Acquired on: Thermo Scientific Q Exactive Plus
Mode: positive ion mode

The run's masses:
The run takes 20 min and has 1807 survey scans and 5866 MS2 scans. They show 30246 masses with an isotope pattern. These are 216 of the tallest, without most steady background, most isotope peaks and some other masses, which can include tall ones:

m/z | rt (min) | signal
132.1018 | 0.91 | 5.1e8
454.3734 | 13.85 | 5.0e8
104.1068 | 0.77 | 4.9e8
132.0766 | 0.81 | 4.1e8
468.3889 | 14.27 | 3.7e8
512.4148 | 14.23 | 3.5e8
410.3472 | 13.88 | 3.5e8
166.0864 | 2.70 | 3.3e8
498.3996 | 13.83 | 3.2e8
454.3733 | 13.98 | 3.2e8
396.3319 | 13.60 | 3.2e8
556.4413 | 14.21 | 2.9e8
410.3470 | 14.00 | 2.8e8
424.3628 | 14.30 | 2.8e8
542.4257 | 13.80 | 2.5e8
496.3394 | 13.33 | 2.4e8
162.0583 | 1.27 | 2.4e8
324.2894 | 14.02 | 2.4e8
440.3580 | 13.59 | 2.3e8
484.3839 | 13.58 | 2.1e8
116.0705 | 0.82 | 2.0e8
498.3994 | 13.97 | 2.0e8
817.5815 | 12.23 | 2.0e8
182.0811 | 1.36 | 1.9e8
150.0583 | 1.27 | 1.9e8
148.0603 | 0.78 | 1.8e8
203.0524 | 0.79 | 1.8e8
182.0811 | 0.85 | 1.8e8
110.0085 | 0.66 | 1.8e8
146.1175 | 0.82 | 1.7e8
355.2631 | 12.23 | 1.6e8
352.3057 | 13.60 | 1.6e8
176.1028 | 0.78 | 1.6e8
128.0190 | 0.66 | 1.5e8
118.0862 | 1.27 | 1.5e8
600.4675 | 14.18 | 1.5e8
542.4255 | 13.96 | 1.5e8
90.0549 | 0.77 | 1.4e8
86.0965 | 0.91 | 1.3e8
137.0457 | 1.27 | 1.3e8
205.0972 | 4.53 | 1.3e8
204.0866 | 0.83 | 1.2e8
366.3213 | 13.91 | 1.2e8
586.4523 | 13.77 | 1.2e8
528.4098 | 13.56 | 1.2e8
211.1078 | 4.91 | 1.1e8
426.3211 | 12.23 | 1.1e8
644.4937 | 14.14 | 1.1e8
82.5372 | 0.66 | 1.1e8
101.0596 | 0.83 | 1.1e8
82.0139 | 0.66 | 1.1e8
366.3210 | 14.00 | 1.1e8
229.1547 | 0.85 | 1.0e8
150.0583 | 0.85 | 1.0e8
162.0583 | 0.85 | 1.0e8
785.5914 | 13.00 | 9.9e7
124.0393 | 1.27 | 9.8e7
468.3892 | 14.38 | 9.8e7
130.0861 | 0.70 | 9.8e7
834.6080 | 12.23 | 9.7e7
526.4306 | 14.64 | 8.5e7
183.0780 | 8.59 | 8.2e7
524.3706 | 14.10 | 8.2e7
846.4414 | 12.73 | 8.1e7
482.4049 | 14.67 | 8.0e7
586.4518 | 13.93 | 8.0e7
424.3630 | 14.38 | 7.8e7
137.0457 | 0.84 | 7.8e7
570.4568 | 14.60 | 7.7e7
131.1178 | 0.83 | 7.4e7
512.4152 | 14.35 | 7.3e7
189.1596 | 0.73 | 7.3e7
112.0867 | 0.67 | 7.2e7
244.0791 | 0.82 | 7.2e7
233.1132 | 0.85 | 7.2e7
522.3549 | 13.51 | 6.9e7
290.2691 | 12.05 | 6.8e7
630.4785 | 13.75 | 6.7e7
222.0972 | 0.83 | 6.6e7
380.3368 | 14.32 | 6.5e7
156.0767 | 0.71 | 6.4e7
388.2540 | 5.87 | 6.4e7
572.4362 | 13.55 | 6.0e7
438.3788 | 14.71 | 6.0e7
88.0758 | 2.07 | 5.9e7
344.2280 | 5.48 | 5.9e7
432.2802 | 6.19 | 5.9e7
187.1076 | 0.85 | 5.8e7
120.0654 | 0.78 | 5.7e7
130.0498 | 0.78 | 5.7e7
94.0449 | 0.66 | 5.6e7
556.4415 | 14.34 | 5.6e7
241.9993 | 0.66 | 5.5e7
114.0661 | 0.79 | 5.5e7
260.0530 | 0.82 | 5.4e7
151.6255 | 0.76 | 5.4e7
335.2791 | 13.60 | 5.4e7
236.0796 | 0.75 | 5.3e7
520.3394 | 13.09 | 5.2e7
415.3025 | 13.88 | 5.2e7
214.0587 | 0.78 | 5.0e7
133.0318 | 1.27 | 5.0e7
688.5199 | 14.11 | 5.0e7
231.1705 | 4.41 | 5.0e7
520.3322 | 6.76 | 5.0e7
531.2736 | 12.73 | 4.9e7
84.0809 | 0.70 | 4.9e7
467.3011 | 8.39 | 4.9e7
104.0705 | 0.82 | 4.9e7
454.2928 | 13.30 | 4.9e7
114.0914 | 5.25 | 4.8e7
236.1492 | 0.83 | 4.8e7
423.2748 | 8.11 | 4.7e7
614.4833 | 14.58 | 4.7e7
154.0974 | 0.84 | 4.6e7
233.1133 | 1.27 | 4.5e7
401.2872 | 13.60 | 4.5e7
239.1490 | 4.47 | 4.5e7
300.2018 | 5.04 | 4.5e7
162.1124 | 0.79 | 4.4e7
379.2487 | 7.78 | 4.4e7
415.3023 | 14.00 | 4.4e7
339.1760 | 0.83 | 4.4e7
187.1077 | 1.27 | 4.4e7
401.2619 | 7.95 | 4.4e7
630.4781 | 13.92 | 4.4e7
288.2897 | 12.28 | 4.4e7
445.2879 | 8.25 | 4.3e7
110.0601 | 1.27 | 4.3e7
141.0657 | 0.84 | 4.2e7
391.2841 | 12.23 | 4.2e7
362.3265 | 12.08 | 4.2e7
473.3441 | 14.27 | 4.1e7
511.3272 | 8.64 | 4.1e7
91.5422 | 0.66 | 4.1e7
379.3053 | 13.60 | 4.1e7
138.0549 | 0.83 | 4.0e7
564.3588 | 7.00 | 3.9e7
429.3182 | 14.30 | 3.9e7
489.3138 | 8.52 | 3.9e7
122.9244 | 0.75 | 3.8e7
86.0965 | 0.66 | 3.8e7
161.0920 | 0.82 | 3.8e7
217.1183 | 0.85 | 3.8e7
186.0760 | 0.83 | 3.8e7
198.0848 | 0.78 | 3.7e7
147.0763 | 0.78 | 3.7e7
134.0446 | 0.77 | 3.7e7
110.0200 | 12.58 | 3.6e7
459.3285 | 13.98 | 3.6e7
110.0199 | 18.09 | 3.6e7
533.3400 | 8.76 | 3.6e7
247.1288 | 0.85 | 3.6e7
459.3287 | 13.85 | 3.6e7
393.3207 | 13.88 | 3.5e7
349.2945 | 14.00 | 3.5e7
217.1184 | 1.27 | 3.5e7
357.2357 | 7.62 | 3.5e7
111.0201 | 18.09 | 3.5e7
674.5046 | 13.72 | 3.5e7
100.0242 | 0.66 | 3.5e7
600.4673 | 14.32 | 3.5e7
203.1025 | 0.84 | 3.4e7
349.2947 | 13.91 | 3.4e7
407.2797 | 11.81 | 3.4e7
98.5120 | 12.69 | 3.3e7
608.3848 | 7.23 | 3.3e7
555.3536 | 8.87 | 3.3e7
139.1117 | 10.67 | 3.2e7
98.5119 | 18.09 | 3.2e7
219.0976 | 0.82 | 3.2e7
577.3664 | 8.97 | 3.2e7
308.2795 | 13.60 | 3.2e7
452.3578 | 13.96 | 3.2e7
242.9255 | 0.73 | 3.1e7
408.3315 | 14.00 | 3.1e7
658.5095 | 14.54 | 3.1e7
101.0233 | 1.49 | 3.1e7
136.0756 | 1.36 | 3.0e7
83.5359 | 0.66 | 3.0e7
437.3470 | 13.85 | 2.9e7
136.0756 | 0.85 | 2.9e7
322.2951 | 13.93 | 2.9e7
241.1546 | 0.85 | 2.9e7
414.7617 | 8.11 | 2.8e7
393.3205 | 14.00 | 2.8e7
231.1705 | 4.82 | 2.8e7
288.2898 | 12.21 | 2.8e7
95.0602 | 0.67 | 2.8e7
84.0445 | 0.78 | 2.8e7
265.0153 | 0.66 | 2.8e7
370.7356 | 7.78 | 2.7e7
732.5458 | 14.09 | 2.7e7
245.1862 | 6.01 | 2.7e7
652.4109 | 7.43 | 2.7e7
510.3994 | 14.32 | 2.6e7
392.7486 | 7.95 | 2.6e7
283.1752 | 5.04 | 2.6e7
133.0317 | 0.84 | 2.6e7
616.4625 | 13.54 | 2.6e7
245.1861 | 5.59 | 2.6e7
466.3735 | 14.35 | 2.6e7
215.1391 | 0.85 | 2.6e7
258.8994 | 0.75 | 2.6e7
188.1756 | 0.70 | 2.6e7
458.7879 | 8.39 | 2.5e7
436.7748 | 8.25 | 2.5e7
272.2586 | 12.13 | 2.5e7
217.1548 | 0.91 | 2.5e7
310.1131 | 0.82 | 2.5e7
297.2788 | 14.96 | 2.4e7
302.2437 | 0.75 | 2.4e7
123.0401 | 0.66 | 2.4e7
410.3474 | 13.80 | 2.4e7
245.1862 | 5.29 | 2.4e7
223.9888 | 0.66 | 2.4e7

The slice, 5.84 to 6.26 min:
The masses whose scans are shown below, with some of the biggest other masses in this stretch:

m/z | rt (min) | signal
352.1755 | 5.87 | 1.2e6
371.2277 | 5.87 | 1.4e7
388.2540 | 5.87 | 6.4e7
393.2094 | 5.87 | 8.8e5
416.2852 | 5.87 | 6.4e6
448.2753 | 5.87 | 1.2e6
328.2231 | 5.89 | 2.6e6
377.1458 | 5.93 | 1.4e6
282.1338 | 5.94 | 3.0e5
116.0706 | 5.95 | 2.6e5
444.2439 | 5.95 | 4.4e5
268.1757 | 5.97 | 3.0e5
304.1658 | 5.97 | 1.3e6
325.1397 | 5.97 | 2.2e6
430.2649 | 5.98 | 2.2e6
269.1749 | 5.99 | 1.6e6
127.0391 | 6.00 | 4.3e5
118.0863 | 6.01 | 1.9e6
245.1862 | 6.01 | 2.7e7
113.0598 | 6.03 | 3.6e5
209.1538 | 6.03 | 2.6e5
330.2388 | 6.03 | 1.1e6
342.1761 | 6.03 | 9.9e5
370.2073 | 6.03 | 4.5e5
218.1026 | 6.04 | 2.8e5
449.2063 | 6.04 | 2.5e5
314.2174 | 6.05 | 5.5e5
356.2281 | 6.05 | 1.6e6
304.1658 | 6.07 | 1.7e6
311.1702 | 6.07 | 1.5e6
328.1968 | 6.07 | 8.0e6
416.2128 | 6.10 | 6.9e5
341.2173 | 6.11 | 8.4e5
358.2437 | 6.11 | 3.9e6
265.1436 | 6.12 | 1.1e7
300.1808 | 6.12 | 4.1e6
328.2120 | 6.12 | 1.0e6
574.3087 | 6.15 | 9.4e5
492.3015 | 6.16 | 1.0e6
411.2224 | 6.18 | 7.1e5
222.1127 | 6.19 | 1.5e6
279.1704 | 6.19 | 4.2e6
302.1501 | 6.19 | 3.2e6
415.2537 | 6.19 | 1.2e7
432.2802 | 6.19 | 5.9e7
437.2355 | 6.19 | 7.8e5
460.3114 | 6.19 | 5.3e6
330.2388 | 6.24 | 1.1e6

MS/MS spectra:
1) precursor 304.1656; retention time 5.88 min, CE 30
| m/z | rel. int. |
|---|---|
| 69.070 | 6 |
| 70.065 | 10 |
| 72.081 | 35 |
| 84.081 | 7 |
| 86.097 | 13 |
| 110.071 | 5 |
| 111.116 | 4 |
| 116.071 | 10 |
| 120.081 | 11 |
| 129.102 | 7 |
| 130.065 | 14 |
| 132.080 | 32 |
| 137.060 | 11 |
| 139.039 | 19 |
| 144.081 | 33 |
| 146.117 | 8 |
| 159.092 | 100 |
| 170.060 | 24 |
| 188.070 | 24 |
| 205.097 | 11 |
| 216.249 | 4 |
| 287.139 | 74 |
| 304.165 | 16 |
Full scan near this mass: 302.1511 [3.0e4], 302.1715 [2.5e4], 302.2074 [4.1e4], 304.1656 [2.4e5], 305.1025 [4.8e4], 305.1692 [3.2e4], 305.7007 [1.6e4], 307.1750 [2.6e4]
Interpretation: Likely Val-trp, CC(C)C(N)C(=O)NC(Cc1c[nH]c2ccccc12)C(=O)O or a close isomer (C16H21N3O3, [M+H]+). Estimated probability 0.73.
Assigned peaks:
- 304.165 = C16H22N3O3+ (precursor)
- 287.139 = C16H19N2O3+
- 205.097 = C11H13N2O2+
- 188.070 = C11H10NO2+
- 170.060 = C11H8NO+
- 159.092 = C10H11N2+
- 146.117 = C7H16NO2+
- 144.081 = C10H10N+
- 139.039 = C7H7O3+
- 137.060 = C8H9O2+
- 132.080 = C9H10N+
- 130.065 = C9H8N+
- 129.102 = C6H13N2O+
- 120.081 = C8H10N+
- 116.071 = C5H10NO2+
- 111.116 = C8H15+
- 110.071 = C5H8N3+
- 86.097 = C5H12N+
- 84.081 = C5H10N+
- 72.081 = C4H10N+
- 70.065 = C4H8N+
- 69.070 = C5H9+

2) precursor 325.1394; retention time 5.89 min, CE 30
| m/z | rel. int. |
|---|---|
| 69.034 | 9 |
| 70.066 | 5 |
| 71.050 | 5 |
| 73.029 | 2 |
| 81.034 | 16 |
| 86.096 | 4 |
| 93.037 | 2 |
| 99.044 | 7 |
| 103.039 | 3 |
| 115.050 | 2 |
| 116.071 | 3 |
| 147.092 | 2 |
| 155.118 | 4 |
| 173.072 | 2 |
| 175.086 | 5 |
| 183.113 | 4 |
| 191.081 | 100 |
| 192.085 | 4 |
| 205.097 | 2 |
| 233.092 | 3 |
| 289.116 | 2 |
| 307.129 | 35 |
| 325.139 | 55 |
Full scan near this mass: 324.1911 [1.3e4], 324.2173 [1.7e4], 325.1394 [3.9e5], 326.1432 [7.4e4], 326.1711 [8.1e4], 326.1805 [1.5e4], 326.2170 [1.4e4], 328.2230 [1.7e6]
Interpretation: Likely Quinoxalinedione + 2Methyl +, Cc1cc2[nH]c(=O)c(=O)n(CC(O)C(O)C(O)CO)c2cc1C (C15H20N2O6, [M+H]+). Estimated probability 0.83.
Assigned peaks:
- 325.139 = C15H21N2O6+ (precursor)
- 307.129 = C15H19N2O5+
- 191.081 = C10H11N2O2+ from *n1c(=O)c(=O)[nH]c2cc(C)c(C)cc21
- 175.086 = C10H11N2O+
- 99.044 = C5H7O2+
- 86.096 = C5H12N+
- 81.034 = C5H5O+
- 71.050 = C4H7O+
- 70.066 = C4H8N+
- 69.034 = C4H5O+
Chance of each structure for C15H20N2O6 [M+H]+:
- Quinoxalinedione + 2Methyl +, Cc1cc2[nH]c(=O)c(=O)n(CC(O)C(O)C(O)CO)c2cc1C (0.83)
- other (0.17)

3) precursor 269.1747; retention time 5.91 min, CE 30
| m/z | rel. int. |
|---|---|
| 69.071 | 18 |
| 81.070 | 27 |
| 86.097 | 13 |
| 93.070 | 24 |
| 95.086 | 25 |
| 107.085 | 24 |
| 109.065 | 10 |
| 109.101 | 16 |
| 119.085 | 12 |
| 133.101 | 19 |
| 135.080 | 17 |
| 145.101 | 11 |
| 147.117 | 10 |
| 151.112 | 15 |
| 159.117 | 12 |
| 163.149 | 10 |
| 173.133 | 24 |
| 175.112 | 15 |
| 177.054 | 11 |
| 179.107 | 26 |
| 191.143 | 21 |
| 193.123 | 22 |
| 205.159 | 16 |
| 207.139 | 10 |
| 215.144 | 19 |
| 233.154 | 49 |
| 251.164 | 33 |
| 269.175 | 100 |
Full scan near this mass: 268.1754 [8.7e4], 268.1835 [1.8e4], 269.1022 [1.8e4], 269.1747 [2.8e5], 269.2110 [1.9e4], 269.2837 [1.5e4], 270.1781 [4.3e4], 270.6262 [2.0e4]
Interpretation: Precursor loses H2O to 251.164, 2 H2O to 233.154, 3 H2O to 215.144, CH2O2 + H2O to 205.159. Fragments with one fitting formula: 163.149 C12H19+, 151.112 C10H15O+, 147.117 C11H15+, 135.080 C9H11O+, 119.085 C9H11+, 109.101 C8H13+, 109.065 C7H9O+, 107.085 C8H11+, 95.086 C7H11+, 93.070 C7H9+, 86.097 C5H12N+, 81.070 C6H9+, 69.071 C5H9+. Possible markers: 86.097 (leucine or isoleucine immonium).

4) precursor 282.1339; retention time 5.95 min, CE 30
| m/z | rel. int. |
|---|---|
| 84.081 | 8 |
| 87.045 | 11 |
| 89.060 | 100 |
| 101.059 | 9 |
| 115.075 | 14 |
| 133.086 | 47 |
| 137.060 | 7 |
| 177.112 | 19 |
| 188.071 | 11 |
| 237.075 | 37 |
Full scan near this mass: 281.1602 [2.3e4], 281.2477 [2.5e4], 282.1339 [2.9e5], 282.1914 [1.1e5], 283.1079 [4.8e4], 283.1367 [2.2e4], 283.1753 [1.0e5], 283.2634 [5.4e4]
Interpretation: Composition C14H20NO5+; not identified further. A better scan would help confirm this. Estimated probability 0.98.
Assigned peaks:
- 237.075 = C12H13O5+
- 188.071 = C11H10NO2+
- 177.112 = C8H17O4+
- 137.060 = C8H9O2+
- 115.075 = C6H11O2+
- 101.059 = C5H9O2+
- 89.060 = C4H9O2+
- 87.045 = C4H7O2+
- 84.081 = C5H10N+

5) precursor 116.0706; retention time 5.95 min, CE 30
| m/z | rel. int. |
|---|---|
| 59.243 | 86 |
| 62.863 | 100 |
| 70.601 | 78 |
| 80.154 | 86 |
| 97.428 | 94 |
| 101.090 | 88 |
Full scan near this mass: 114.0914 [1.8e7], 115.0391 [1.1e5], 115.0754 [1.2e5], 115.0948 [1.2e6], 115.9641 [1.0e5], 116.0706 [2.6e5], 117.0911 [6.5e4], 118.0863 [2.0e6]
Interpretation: Best ion formula, uncertain: C5H10NO2+. A better scan would help confirm this. Much of the strong signal is not assigned to this ion.

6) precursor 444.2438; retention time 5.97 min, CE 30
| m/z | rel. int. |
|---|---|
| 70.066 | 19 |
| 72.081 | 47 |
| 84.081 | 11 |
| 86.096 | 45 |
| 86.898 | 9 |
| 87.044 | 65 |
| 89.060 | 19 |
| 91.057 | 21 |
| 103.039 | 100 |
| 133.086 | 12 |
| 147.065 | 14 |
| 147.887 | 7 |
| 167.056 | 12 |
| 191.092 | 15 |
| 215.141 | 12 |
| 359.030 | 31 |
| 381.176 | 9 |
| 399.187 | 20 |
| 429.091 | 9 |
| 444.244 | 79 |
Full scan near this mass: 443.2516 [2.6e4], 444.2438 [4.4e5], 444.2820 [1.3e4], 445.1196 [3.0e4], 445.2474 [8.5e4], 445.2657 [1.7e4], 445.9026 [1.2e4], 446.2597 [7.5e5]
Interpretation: Best ion formula, uncertain: C18H38NO11+. Estimated probability 0.87.
Assigned peaks:
- 444.244 = C18H38NO11+ (precursor)
- 399.187 = C16H31O11+
- 381.176 = C16H29O10+
- 191.092 = C8H15O5+
- 147.065 = C6H11O4+
- 103.039 = C4H7O3+
- 89.060 = C4H9O2+
- 87.044 = C4H7O2+

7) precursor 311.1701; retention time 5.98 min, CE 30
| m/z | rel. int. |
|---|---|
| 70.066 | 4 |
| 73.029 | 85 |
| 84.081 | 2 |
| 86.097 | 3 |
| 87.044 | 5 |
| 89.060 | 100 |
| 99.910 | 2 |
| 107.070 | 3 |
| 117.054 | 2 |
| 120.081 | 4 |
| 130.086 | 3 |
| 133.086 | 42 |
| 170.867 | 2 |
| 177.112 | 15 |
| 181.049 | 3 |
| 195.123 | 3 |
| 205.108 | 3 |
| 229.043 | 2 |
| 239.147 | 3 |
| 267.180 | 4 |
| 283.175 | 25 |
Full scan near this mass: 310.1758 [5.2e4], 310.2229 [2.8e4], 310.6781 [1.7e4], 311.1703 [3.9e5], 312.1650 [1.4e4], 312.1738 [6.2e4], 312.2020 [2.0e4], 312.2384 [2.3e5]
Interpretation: Likely O=COCCOCCOCCOCCOCCOCCO (C13H26O8, [M+H]+). Estimated probability 0.70.
Assigned peaks:
- 283.175 = C12H27O7+
- 267.180 = C12H27O6+
- 177.112 = C8H17O4+ from *CCOCCOCCOCCO
- 89.060 = C4H9O2+ from *CCOCCO
- 87.044 = C4H7O2+
- 73.029 = C3H5O2+
Chance of each structure for C13H26O8 [M+H]+:
- O=COCCOCCOCCOCCOCCOCCO (0.70)
- O=C(O)CCOCCOCCOCCOCCOCCO (0.03)
- other (0.27)

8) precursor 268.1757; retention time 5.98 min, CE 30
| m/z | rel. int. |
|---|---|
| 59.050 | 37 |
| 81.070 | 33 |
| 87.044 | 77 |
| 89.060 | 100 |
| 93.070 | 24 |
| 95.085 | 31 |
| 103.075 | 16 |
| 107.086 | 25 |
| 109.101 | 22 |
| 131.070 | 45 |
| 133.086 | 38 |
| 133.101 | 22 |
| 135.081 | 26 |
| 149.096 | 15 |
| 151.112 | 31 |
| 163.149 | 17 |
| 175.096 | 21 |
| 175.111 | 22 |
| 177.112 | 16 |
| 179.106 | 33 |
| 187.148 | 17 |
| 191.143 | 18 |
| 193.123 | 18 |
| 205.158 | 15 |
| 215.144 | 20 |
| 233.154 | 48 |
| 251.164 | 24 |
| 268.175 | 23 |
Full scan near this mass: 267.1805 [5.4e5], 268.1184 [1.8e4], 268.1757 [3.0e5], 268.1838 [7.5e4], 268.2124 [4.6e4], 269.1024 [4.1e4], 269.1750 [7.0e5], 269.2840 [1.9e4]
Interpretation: Best ion formula, uncertain: C11H26NO6+. The call may need more than this one scan. Estimated probability 0.73.
Assigned peaks:
- 268.175 = C11H26NO6+ (precursor)
- 179.106 = C11H15O2+
- 177.112 = C8H17O4+
- 175.096 = C8H15O4+
- 151.112 = C10H15O+
- 149.096 = C10H13O+
- 135.081 = C9H11O+
- 131.070 = C6H11O3+
- 109.101 = C8H13+
- 107.086 = C8H11+
- 103.075 = C5H11O2+
- 95.085 = C7H11+
- 93.070 = C7H9+
- 89.060 = C4H9O2+
- 87.044 = C4H7O2+
- 81.070 = C6H9+
- 59.050 = C3H7O+

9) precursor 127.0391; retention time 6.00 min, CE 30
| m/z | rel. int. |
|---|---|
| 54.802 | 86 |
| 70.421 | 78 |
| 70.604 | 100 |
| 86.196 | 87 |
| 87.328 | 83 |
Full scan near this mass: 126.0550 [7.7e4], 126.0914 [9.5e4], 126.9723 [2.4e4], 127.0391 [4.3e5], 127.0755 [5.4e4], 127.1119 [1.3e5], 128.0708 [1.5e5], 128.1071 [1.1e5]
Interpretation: Best ion formula, uncertain: C6H7O3+. Possibly formed in the source. Much of the strong signal is not assigned to this ion.

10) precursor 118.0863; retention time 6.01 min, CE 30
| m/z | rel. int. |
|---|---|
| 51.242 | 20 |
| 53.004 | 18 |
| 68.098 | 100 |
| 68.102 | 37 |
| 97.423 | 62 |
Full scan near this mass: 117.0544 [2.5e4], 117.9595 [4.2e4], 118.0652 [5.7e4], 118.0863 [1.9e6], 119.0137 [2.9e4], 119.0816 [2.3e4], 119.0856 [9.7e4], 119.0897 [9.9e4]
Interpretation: Best ion formula, uncertain: C5H12NO2+. A better scan would help confirm this. Much of the strong signal is not assigned to this ion.

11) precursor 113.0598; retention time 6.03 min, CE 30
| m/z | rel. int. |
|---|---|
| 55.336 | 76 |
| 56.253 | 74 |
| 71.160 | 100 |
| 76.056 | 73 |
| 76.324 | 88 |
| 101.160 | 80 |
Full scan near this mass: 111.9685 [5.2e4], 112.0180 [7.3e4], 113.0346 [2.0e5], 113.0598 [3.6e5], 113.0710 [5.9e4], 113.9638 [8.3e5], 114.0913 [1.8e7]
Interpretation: Best ion formula, uncertain: C6H9O2+. Possibly formed in the source. Much of the strong signal is not assigned to this ion. The spectrum may be mixed.

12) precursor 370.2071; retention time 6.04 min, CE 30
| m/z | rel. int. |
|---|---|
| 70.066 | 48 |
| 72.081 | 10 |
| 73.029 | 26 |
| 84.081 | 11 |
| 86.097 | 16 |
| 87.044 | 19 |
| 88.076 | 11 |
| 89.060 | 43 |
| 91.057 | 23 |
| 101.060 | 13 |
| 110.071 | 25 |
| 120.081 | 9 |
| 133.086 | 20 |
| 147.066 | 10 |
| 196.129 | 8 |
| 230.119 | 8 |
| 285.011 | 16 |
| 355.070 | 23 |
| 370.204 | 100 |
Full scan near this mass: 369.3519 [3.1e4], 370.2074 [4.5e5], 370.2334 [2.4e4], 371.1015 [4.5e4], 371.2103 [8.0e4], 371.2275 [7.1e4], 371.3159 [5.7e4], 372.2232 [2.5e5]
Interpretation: Fragments with one fitting formula: 147.066 C6H11O4+, 120.081 C8H10N+, 110.071 C5H8N3+, 101.060 C5H9O2+, 89.060 C4H9O2+, 88.076 C4H10NO+, 87.044 C4H7O2+, 86.097 C5H12N+, 84.081 C5H10N+, 73.029 C3H5O2+, 72.081 C4H10N+, 70.066 C4H8N+. Possible markers: 120.081 (phenylalanine immonium), 110.071 (histidine immonium), 89.060 (polyethylene glycol unit).

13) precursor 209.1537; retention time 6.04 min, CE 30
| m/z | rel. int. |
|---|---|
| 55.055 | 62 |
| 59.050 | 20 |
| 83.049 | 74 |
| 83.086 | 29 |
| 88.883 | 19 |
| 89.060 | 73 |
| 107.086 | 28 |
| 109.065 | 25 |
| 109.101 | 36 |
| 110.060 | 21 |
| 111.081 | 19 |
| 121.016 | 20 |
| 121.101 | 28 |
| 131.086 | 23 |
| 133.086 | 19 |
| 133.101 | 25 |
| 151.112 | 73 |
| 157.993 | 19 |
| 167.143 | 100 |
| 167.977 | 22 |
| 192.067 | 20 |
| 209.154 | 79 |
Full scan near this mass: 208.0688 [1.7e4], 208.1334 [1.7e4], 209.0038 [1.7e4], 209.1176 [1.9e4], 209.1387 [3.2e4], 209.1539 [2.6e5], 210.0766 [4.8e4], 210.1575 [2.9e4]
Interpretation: Likely formula C13H20O2 ([M+H]+, ion C13H21O2+). Estimated probability 0.97.
Assigned peaks:
- 209.154 = C13H21O2+ (precursor)
- 167.143 = C11H19O+
- 151.112 = C10H15O+
- 131.086 = C10H11+
- 121.101 = C9H13+
- 111.081 = C7H11O+
- 109.101 = C8H13+
- 109.065 = C7H9O+
- 107.086 = C8H11+
- 83.086 = C6H11+
- 83.049 = C5H7O+
- 59.050 = C3H7O+
- 55.055 = C4H7+

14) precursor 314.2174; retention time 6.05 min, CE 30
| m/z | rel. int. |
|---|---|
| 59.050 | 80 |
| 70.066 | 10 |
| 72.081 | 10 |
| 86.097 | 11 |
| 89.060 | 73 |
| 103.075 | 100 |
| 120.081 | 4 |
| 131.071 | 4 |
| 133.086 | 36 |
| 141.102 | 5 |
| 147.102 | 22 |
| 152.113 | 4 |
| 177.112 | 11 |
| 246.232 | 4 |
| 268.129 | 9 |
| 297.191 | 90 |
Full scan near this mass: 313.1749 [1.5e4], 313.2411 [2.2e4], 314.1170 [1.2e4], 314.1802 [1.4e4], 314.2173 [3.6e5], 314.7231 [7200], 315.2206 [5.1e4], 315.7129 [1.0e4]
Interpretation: Likely hexaethylene glycol monomethyl ether, COCCOCCOCCOCCOCCOCCO (C13H28O7, [M+NH4]+). Estimated probability 0.77. Class: Organooxygen compounds.
Assigned peaks:
- 297.191 = C13H29O7+
- 147.102 = C7H15O3+ from *CCOCCOCCOC
- 131.071 = C6H11O3+
- 103.075 = C5H11O2+ from *CCOCCOC
- 89.060 = C4H9O2+
- 59.050 = C3H7O+
Chance of each structure for C13H28O7 [M+NH4]+:
- hexaethylene glycol monomethyl ether, COCCOCCOCCOCCOCCOCCO (0.77)
- other (0.23)

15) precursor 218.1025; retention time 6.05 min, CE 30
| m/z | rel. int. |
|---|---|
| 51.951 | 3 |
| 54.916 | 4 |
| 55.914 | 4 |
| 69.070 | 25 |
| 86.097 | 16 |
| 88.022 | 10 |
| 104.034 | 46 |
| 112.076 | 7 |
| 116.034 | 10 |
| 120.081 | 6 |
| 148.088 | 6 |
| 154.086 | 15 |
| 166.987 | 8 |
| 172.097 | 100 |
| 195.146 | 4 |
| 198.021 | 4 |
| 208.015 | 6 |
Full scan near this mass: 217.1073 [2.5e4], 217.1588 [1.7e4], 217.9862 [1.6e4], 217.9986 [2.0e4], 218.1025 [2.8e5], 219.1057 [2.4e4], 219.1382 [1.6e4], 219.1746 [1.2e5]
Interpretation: Likely formula C9H15NO5 ([M+H]+, ion C9H16NO5+). Estimated probability 0.97. Class: Carboxylic acids and derivatives.
Assigned peaks:
- 172.097 = C8H14NO3+
- 154.086 = C8H12NO2+
- 120.081 = C8H10N+
- 116.034 = C4H6NO3+
- 112.076 = C6H10NO+
- 104.034 = C3H6NO3+
- 86.097 = C5H12N+
- 69.070 = C5H9+
Chance of each structure for C9H15NO5 [M+H]+:
- 2-[(2-carboxyacetyl)amino]-3-methylpentanoic acid, CCC(C)C(NC(=O)CC(=O)O)C(=O)O (in silico) (0.19)
- other (0.81)

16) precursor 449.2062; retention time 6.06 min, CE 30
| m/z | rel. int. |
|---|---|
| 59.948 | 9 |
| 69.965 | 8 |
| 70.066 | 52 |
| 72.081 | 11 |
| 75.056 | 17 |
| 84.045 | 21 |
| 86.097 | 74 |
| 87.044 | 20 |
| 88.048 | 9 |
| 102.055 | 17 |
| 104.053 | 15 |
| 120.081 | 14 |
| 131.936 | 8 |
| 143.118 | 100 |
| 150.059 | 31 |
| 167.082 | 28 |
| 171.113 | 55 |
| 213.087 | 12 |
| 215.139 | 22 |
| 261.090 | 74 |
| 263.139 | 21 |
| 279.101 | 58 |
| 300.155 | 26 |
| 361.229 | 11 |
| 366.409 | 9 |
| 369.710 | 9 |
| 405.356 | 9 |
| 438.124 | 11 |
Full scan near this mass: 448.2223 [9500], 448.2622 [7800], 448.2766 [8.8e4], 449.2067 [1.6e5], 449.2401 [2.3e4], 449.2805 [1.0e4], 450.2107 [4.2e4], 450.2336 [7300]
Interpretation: Likely formula C18H32N4O7S ([M+H]+, ion C18H33N4O7S+). Estimated probability 0.93.
Assigned peaks:
- 300.155 = C13H22N3O5+
- 279.101 = C10H19N2O5S+
- 263.139 = C14H19N2O3+
- 261.090 = C10H17N2O4S+
- 215.139 = C10H19N2O3+
- 213.087 = C9H13N2O4+
- 171.113 = C8H15N2O2+
- 167.082 = C8H11N2O2+
- 150.059 = C5H12NO2S+
- 143.118 = C7H15N2O+
- 120.081 = C8H10N+
- 104.053 = C4H10NS+
- 102.055 = C4H8NO2+
- 87.044 = C4H7O2+
- 86.097 = C5H12N+
- 84.045 = C4H6NO+
- 75.056 = C2H7N2O+
- 72.081 = C4H10N+
- 70.066 = C4H8N+
Chance of each structure for C18H32N4O7S [M+H]+:
- CCC(C)C(NC(=O)CN)C(=O)NC(CCC(=O)O)C(=O)NC(CCSC)C(=O)O (in silico) (0.14)
- other (0.86)

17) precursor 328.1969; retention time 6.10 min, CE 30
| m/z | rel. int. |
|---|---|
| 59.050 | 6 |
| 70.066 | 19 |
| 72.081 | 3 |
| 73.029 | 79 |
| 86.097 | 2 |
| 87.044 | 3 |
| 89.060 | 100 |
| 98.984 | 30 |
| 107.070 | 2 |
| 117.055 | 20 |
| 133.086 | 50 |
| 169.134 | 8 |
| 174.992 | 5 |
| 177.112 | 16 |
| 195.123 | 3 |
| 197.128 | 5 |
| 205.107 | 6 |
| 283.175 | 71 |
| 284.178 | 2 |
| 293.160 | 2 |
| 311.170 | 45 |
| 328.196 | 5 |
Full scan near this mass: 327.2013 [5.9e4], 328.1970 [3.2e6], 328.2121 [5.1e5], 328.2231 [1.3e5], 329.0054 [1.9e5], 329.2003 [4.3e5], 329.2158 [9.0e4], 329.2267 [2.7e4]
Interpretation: Appears at about the same time as scan 7, and together they fit one molecule, C13H26O8, as [M+H]+ there and [M+NH4]+ here. That would make the ion C13H30NO8+.
Assigned peaks:
- 328.196 = C13H30NO8+ (precursor)
- 311.170 = C13H27O8+
- 283.175 = C12H27O7+
- 177.112 = C8H17O4+
- 117.055 = C5H9O3+
- 89.060 = C4H9O2+
- 73.029 = C3H5O2+
- 59.050 = C3H7O+

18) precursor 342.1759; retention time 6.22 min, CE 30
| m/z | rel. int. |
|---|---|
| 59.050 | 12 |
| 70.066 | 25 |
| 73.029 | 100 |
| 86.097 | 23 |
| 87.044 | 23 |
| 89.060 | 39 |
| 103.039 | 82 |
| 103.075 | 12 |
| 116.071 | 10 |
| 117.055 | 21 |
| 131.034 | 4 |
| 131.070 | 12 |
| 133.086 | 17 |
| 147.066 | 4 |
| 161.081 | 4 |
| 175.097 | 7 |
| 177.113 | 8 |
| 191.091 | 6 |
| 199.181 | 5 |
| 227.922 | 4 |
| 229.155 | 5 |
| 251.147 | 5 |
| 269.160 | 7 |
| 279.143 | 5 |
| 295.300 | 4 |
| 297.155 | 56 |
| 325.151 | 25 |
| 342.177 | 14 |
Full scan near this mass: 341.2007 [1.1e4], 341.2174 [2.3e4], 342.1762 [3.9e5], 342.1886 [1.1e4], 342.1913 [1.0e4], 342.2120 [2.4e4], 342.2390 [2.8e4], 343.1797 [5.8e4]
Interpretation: Composition C13H28NO9+; not identified further. Estimated probability 0.98.
Assigned peaks:
- 342.177 = C13H28NO9+ (precursor)
- 325.151 = C13H25O9+
- 297.155 = C12H25O8+
- 279.143 = C12H23O7+
- 269.160 = C11H25O7+
- 191.091 = C8H15O5+
- 177.113 = C8H17O4+
- 175.097 = C8H15O4+
- 161.081 = C7H13O4+
- 147.066 = C6H11O4+
- 131.070 = C6H11O3+
- 131.034 = C5H7O4+
- 117.055 = C5H9O3+
- 103.075 = C5H11O2+
- 103.039 = C4H7O3+
- 89.060 = C4H9O2+
- 87.044 = C4H7O2+
- 73.029 = C3H5O2+
- 59.050 = C3H7O+

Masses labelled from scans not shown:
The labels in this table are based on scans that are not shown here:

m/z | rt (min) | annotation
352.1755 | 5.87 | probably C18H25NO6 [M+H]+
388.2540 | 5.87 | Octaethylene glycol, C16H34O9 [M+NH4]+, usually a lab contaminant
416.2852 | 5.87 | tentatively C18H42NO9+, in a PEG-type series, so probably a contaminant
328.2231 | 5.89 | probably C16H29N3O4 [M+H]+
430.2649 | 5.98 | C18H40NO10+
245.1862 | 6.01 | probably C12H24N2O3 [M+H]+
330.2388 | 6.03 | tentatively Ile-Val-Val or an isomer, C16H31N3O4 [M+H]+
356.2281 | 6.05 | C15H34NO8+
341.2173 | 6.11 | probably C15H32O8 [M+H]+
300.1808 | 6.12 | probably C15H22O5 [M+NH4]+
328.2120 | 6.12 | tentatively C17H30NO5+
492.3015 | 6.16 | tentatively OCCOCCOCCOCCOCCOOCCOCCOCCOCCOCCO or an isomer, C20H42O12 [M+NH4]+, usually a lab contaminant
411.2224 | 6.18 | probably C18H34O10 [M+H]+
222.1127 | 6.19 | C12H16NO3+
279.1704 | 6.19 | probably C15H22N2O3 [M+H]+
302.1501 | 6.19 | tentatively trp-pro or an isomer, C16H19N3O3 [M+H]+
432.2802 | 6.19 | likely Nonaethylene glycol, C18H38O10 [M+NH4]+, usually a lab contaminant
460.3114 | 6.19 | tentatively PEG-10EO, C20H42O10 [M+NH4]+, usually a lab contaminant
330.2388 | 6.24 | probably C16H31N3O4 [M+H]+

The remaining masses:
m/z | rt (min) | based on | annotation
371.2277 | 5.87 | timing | probably [M+H]+ of the molecule that gives 388.2540 (Octaethylene glycol), usually a lab contaminant
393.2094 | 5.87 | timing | probably [M+Na]+ of the molecule that gives 388.2540 (Octaethylene glycol), usually a lab contaminant
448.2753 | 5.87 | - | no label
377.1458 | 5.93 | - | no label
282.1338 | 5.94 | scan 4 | probably C14H20NO5+
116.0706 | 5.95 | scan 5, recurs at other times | tentatively C5H10NO2+ (the spectrum may be mixed) (perhaps background, or a peak's tail)
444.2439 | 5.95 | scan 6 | tentatively C18H38NO11+
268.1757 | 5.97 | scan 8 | tentatively C11H26NO6+
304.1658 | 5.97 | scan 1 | likely Val-trp or an isomer, C16H21N3O3 [M+H]+
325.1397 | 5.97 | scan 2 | likely Quinoxalinedione + 2Methyl +, C15H20N2O6 [M+H]+
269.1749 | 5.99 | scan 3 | no label
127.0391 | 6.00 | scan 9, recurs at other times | tentatively C6H7O3+ (the spectrum may be mixed) (perhaps background, or a peak's tail)
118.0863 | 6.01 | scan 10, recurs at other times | tentatively C5H12NO2+ (the spectrum may be mixed) (perhaps background, or a peak's tail)
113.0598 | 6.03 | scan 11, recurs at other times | tentatively C6H9O2+ (the spectrum may be mixed) (perhaps background, or a peak's tail)
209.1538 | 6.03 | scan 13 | probably C13H20O2 [M+H]+
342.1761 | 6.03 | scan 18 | C13H28NO9+
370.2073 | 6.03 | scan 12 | no label
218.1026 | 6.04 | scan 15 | probably C9H15NO5 [M+H]+
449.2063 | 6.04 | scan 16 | probably C18H32N4O7S [M+H]+
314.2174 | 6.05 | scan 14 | likely hexaethylene glycol monomethyl ether, C13H28O7 [M+NH4]+, usually a lab contaminant
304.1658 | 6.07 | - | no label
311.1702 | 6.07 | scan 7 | likely O=COCCOCCOCCOCCOCCOCCO, C13H26O8 [M+H]+, usually a lab contaminant
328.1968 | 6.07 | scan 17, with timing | probably [M+NH4]+ of the molecule that gives 311.1702 (likely O=COCCOCCOCCOCCOCCOCCO), usually a lab contaminant
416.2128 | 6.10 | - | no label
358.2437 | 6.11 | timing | probably [M+NH4]+ of the molecule that gives 341.2173 (C15H32O8)
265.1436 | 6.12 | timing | probably [M+H-H2O]+ of the molecule that gives 300.1808 (C15H22O5)
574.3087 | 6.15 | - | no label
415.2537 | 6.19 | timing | probably [M+H]+ of the molecule that gives 432.2802 (likely Nonaethylene glycol), usually a lab contaminant
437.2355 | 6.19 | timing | probably [M+Na]+ of the molecule that gives 432.2802 (likely Nonaethylene glycol), usually a lab contaminant

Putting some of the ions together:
- At 5.87 min, 3 masses probably come from one molecule, Octaethylene glycol (C16H34O9), usually a lab contaminant: 388.2540 [M+NH4]+, 371.2277 [M+H]+ and 393.2094 [M+Na]+.
- At 6.07 min, 2 masses probably come from one molecule, likely O=COCCOCCOCCOCCOCCOCCO (C13H26O8), usually a lab contaminant: 311.1702 [M+H]+ and 328.1968 [M+NH4]+.
- At 6.11 min, 2 masses probably come from one molecule, C15H32O8: 341.2173 [M+H]+ and 358.2437 [M+NH4]+.
- At 6.12 min, 2 masses probably come from one molecule, C15H22O5: 300.1808 [M+NH4]+ and 265.1436 [M+H-H2O]+.
- At 6.19 min, 3 masses probably come from one molecule, likely Nonaethylene glycol (C18H38O10), usually a lab contaminant: 432.2802 [M+NH4]+, 415.2537 [M+H]+ and 437.2355 [M+Na]+.